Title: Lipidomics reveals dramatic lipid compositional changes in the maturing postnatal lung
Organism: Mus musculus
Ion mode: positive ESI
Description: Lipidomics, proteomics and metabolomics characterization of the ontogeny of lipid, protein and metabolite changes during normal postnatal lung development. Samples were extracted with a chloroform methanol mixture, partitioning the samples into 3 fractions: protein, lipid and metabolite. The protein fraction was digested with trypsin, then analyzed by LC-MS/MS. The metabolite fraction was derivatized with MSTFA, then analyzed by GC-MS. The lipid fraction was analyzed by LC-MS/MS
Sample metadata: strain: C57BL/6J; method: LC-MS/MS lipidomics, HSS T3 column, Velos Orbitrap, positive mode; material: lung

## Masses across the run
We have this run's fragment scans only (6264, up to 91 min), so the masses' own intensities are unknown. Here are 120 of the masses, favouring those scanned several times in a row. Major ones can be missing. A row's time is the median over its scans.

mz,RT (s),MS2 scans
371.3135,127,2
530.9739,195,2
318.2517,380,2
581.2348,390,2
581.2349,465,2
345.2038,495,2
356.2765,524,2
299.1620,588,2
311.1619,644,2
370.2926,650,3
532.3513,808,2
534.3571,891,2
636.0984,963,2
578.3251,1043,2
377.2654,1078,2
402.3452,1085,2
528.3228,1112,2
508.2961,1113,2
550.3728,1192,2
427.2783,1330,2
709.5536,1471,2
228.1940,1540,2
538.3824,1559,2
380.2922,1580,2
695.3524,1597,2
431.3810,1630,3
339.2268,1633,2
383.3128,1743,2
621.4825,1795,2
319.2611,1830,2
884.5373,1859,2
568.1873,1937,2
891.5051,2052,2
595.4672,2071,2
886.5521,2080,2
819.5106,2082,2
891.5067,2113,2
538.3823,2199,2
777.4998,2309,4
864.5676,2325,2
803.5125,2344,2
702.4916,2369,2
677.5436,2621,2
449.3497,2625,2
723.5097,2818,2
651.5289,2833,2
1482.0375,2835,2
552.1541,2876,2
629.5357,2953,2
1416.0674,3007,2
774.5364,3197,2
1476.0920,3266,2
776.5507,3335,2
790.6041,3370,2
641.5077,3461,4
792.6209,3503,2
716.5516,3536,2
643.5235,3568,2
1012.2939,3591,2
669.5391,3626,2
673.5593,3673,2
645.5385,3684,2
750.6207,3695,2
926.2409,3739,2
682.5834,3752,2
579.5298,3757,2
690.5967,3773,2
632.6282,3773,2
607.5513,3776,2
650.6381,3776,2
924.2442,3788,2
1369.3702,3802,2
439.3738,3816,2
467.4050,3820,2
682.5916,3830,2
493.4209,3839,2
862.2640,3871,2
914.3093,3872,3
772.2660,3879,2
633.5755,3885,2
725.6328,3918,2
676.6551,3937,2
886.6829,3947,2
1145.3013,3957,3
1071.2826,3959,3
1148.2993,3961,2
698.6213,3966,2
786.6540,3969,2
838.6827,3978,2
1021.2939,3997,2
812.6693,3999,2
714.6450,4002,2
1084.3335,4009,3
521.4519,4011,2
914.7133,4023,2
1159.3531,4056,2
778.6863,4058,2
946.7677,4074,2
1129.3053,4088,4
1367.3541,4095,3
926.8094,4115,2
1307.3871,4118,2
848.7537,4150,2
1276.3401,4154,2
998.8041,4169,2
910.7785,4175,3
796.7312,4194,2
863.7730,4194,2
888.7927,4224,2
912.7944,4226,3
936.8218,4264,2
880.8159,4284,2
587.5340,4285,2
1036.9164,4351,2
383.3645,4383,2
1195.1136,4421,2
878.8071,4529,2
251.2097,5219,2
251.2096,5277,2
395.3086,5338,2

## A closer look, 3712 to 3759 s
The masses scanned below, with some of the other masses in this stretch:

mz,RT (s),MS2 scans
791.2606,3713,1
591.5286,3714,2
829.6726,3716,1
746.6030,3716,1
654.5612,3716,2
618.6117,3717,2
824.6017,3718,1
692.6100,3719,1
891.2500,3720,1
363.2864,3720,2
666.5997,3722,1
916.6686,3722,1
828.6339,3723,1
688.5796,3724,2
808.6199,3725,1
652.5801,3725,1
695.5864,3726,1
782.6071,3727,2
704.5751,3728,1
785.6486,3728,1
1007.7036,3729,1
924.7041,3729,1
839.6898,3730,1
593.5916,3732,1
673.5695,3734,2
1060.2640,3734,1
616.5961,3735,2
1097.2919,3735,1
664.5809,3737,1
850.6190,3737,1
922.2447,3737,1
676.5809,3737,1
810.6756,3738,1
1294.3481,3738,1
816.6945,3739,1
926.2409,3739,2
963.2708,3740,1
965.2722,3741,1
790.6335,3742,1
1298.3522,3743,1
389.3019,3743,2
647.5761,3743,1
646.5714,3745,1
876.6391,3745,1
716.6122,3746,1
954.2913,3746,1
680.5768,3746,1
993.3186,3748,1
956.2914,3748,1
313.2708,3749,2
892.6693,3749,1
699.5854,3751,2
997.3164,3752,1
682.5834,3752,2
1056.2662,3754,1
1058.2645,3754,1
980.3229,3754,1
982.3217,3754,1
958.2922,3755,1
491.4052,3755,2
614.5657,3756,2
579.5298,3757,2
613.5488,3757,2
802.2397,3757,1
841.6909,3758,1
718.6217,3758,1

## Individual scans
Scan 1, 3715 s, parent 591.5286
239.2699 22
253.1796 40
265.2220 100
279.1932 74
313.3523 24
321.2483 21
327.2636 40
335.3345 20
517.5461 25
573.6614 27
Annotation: Ion formula C38H71O4+; adduct and structure open. This scan alone may not settle the call.

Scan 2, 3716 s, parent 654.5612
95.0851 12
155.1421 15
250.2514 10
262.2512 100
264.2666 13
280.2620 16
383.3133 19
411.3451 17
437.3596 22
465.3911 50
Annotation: Tentative composition C39H76NO6+. Estimated probability 0.81. Likely class: Glycerolipids.
Fragment ions:
- 95.0851: C7H11+
- 155.1421: C10H19O+
- 250.2514: C17H32N+
- 262.2512: C18H32N+
- 264.2666: C18H34N+
- 280.2620: C18H34NO+
- 383.3133: C23H43O4+
- 411.3451: C25H47O4+
- 437.3596: C27H49O4+
- 465.3911: C29H53O4+

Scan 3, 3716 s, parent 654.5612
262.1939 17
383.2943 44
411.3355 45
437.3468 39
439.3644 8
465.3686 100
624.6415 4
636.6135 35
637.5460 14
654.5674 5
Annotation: Tentative composition C39H76NO6+. This scan alone may not settle the call. Much of the strong signal is not assigned to this ion.

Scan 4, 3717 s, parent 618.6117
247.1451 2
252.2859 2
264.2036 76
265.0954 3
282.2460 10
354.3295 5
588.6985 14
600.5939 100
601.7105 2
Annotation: Ion formula C41H80NO2+; adduct and structure open. This scan alone may not settle the call. Much of the strong signal is not assigned to this ion.

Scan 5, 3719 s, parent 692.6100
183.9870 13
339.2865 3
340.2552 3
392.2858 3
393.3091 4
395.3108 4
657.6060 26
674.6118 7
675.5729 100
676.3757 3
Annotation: Tentative composition C43H82NO5+. This scan alone may not settle the call. Much of the strong signal is not assigned to this ion.

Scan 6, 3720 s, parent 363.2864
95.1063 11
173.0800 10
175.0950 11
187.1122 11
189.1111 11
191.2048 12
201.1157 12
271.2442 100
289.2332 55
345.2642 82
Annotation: Ion formula C23H39O3+; adduct and structure open. This scan alone may not settle the call. Much of the strong signal is not assigned to this ion.

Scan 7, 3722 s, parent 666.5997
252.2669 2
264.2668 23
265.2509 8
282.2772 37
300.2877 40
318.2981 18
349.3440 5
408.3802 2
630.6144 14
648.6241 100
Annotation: Tentative composition C41H80NO5+. Estimated probability 0.66.
Fragment ions:
- 264.2668: C18H34N+
- 265.2509: C18H33O+
- 282.2772: C18H36NO+
- 300.2877: C18H38NO2+
- 318.2981: C18H40NO3+
- 349.3440: C24H45O+

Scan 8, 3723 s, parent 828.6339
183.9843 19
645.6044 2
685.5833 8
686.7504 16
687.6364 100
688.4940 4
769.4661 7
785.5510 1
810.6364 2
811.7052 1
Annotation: Tentative composition C47H89NO8P+. What was isolated is the M+2 isotope of that ion.

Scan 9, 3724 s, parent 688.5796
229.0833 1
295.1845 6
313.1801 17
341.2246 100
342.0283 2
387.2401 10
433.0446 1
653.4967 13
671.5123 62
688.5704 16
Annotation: Ion C43H78NO5+, likely [M+NH4]+ of C43H74O5; structure open. Estimated probability 0.93. Likely class: Glycerolipids. This scan alone may not settle the call.
Fragment ions:
- 341.2246: C26H29+

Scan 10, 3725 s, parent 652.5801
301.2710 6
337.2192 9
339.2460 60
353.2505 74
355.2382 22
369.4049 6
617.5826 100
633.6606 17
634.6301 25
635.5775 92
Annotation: Tentative composition C40H78NO5+. This scan alone may not settle the call.

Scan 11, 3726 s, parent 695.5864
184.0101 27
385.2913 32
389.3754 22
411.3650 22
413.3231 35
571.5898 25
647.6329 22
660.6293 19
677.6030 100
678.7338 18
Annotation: Tentative composition C41H79N2O6+. Another ion of the same compound would help confirm this.

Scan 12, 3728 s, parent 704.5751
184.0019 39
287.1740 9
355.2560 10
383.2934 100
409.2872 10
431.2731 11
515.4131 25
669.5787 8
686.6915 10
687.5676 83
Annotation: Tentative composition C43H78NO6+.

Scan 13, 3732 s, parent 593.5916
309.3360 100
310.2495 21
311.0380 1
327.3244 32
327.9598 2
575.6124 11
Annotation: Tentative composition C38H77N2O2+. This scan alone may not settle the call. Estimated probability 0.73.
Possible structures for C38H76N2O2 [M+H]+ (probability):
- CCCCCCCCCCCCCCCCCC(=O)NCCNC(=O)CCCCCCCCCCCCCCCCC: 46%
- other: 54%
Fragment ions:
- 327.3244: C21H43O2+

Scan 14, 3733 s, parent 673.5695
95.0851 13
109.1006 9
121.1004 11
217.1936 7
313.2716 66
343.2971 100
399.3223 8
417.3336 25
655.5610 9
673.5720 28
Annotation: Ion C43H77O5+, likely [M+H]+ of C43H76O5; structure open. Estimated probability 0.89. Likely class: Glycerolipids.
Fragment ions:
- 95.0851: C7H11+
- 109.1006: C8H13+
- 121.1004: C9H13+
- 217.1936: C16H25+
- 313.2716: C19H37O3+
- 343.2971: C24H39O+
- 399.3223: C27H43O2+
- 417.3336: C27H45O3+
- 655.5610: C43H75O4+ loss of H2O
- 673.5720: C43H77O5+ precursor

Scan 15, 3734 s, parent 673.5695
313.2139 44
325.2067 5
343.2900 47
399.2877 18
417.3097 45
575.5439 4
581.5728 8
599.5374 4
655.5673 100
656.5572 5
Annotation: Tentative composition C43H77O5+.

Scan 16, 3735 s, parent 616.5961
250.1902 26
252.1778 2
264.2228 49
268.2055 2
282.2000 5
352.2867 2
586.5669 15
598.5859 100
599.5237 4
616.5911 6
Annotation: A weak lead: Cer 41:2;O2, C41H79NO3, [M+H-H2O]+. This scan alone may not settle the call. Estimated probability 0.92.
Fragment ions:
- 250.1902: C16H26O2+•
- 586.5669: C40H74O2+•
- 598.5859: C41H76NO+ loss of H2O

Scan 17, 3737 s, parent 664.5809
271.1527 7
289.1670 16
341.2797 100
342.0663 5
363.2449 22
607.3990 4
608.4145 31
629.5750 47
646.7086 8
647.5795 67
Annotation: Tentative composition C41H78NO5+. Much of the strong signal is not assigned to this ion.

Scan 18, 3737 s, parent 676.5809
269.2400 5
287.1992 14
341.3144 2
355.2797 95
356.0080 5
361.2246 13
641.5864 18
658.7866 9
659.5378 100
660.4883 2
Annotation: Ion formula C42H78NO5+; adduct and structure open. This scan alone may not settle the call. Much of the strong signal is not assigned to this ion.

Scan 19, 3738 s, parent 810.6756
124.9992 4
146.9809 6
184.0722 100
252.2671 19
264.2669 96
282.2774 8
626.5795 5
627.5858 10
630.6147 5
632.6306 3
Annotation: [M+H]+ of HexCer 18:1;O2/24:1, C48H91NO8 (rule-based lipid annotation).
Fragment ions:
- 252.2671: C17H34N+
- 264.2669: C18H34N+
- 282.2774: C18H36NO+
- 627.5858: C39H79O5+
- 630.6147: C42H80NO2+

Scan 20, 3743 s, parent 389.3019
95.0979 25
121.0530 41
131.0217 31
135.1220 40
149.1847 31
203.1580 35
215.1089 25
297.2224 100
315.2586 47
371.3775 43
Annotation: Tentative composition C25H41O3+. Much of the strong signal is not assigned to this ion.

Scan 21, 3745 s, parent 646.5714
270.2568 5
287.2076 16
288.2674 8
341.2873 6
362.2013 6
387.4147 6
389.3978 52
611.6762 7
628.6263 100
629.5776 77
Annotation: Tentative composition C41H76NO4+.

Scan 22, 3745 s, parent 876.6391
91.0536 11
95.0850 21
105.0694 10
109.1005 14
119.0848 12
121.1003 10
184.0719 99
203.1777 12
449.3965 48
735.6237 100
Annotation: Ion formula C51H91NO8P+; adduct and structure open. Estimated probability 0.92. Likely class: Glycerophospholipids.
Fragment ions:
- 91.0536: C7H7+
- 95.0850: C7H11+
- 105.0694: C8H9+
- 109.1005: C8H13+
- 119.0848: C9H11+
- 121.1003: C9H13+
- 184.0719: C5H15NO4P+
- 203.1777: C15H23+
- 449.3965: C29H53O3+
- 735.6237: C49H83O4+

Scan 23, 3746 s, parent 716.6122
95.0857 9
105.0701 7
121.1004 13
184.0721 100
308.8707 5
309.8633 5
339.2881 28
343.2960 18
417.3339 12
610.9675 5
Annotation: Fragments with one fitting formula: 121.1004 C9H13+, 95.0857 C7H11+.

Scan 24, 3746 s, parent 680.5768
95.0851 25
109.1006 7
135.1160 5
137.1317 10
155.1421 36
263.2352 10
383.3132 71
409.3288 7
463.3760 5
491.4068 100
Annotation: triacylglycerol; TG 38:2; C41H74O6; [M+NH4]+.
Fragment ions:
- 95.0851: C7H11+
- 109.1006: C8H13+
- 135.1160: C10H15+
- 137.1317: C10H17+
- 155.1421: C10H19O+
- 263.2352: C18H31O+
- 383.3132: C23H43O4+
- 409.3288: C25H45O4+
- 463.3760: C29H51O4+
- 491.4068: C31H55O4+

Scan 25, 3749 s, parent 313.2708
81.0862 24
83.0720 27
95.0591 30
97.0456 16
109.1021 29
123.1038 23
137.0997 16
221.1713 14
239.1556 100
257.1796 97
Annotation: Ion formula C19H37O3+; adduct and structure open. This scan alone may not settle the call. Much of the strong signal is not assigned to this ion.

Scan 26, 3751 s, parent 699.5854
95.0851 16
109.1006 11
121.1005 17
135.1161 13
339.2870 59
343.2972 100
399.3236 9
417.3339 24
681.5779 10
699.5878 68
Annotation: Ion C45H79O5+, likely [M+H]+ of C45H78O5; structure open. Estimated probability 0.99. Likely class: Glycerolipids.
Fragment ions:
- 95.0851: C7H11+
- 109.1006: C8H13+
- 121.1005: C9H13+
- 135.1161: C10H15+
- 339.2870: C21H39O3+
- 343.2972: C24H39O+
- 399.3236: C27H43O2+
- 417.3339: C27H45O3+
- 681.5779: C45H77O4+ loss of H2O
- 699.5878: C45H79O5+ precursor

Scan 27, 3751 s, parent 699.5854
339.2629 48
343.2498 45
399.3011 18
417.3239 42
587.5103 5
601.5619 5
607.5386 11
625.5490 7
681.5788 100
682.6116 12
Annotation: Ion formula C45H79O5+; adduct and structure open. This scan alone may not settle the call.

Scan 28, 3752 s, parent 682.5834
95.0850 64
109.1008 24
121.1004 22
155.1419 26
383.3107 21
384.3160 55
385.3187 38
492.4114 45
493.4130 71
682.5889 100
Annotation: Tentative composition C41H78NO6+. What was isolated is the M+2 isotope of that ion.

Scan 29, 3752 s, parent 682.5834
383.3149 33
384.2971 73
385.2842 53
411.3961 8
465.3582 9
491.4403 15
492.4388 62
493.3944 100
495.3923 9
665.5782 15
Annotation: Tentative composition C41H78NO6+. What was isolated is the M+2 isotope of that ion.

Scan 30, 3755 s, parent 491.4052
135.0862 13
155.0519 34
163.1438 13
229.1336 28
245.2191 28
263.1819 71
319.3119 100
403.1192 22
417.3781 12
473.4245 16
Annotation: Ion formula C31H55O4+; adduct and structure open. This scan alone may not settle the call. Much of the strong signal is not assigned to this ion.

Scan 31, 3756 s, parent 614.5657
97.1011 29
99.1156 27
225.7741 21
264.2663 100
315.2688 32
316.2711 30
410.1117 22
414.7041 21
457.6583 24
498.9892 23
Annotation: Tentative composition C37H76NO5+.

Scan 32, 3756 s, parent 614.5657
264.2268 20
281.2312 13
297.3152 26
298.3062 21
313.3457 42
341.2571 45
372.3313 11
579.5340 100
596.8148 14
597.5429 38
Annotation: Ion C37H76NO5+, likely [M+NH4]+ of C37H72O5; structure open. Estimated probability 0.78. Likely class: Glycerolipids.
Fragment ions:
- 313.3457: C21H45O+
- 579.5340: C37H71O4+ loss of H2O + NH3
- 597.5429: C37H73O5+ loss of NH3

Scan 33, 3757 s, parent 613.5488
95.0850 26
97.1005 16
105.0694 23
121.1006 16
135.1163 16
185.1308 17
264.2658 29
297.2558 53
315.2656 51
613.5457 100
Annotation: Tentative composition C41H73O3+. Another ion of the same compound would help confirm this. Estimated probability 0.73.
Fragment ions:
- 95.0850: C7H11+
- 97.1005: C7H13+
- 105.0694: C8H9+
- 121.1006: C9H13+
- 135.1163: C10H15+
- 185.1308: C14H17+
- 297.2558: C22H33+
- 315.2656: C22H35O+
- 613.5457: C41H73O3+ precursor

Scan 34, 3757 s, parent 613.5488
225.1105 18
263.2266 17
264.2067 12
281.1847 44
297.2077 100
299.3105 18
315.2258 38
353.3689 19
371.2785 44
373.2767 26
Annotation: Tentative composition C41H73O3+. Another ion of the same compound would help confirm this. Much of the strong signal is not assigned to this ion.

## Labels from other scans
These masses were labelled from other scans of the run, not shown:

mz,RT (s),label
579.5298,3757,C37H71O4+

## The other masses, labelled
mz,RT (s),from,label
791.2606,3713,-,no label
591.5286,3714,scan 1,probably C38H71O4+
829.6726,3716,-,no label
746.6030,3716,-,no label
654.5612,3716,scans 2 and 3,tentatively C39H76NO6+
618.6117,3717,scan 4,probably C41H80NO2+ (the spectrum may be mixed)
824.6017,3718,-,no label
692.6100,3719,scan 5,tentatively C43H82NO5+ (the spectrum may be mixed)
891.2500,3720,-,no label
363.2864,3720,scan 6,probably C23H39O3+ (the spectrum may be mixed)
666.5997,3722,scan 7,tentatively C41H80NO5+
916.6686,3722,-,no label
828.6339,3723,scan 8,perhaps an isotope peak of C47H89NO8P+
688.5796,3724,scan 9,probably C43H74O5 [M+NH4]+
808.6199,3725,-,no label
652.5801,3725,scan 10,tentatively C40H78NO5+
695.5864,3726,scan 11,tentatively C41H79N2O6+
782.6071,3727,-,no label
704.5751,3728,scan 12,tentatively C43H78NO6+
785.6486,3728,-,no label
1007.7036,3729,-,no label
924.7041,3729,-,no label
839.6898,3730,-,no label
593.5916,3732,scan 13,tentatively C38H77N2O2+
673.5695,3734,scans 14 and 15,probably C43H76O5 [M+H]+
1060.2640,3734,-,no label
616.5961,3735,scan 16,"tentatively Cer 41:2;O2, C41H79NO3 [M+H-H2O]+"
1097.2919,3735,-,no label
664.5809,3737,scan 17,tentatively C41H78NO5+ (the spectrum may be mixed)
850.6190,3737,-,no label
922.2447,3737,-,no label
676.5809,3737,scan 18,probably C42H78NO5+ (the spectrum may be mixed)
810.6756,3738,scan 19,"HexCer 18:1;O2/24:1, C48H91NO8 [M+H]+"
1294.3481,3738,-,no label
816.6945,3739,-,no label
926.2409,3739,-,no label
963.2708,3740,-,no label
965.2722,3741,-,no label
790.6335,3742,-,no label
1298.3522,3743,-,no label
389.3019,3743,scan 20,tentatively C25H41O3+ (the spectrum may be mixed)
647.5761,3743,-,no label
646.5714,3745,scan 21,tentatively C41H76NO4+
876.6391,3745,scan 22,C51H91NO8P+
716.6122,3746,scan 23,no label
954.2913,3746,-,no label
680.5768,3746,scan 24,"TG 38:2, C41H74O6 [M+NH4]+"
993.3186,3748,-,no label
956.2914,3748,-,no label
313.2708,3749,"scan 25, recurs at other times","probably C19H37O3+ (the spectrum may be mixed) (perhaps background, or a peak's tail)"
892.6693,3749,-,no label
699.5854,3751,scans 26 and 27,probably C45H78O5 [M+H]+
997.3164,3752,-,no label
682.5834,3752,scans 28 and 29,perhaps an isotope peak of C41H78NO6+
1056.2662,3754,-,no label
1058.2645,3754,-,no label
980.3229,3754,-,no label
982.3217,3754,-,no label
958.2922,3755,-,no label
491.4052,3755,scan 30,probably C31H55O4+ (the spectrum may be mixed)
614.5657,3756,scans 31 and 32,probably C37H72O5 [M+NH4]+
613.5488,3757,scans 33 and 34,tentatively C41H73O3+
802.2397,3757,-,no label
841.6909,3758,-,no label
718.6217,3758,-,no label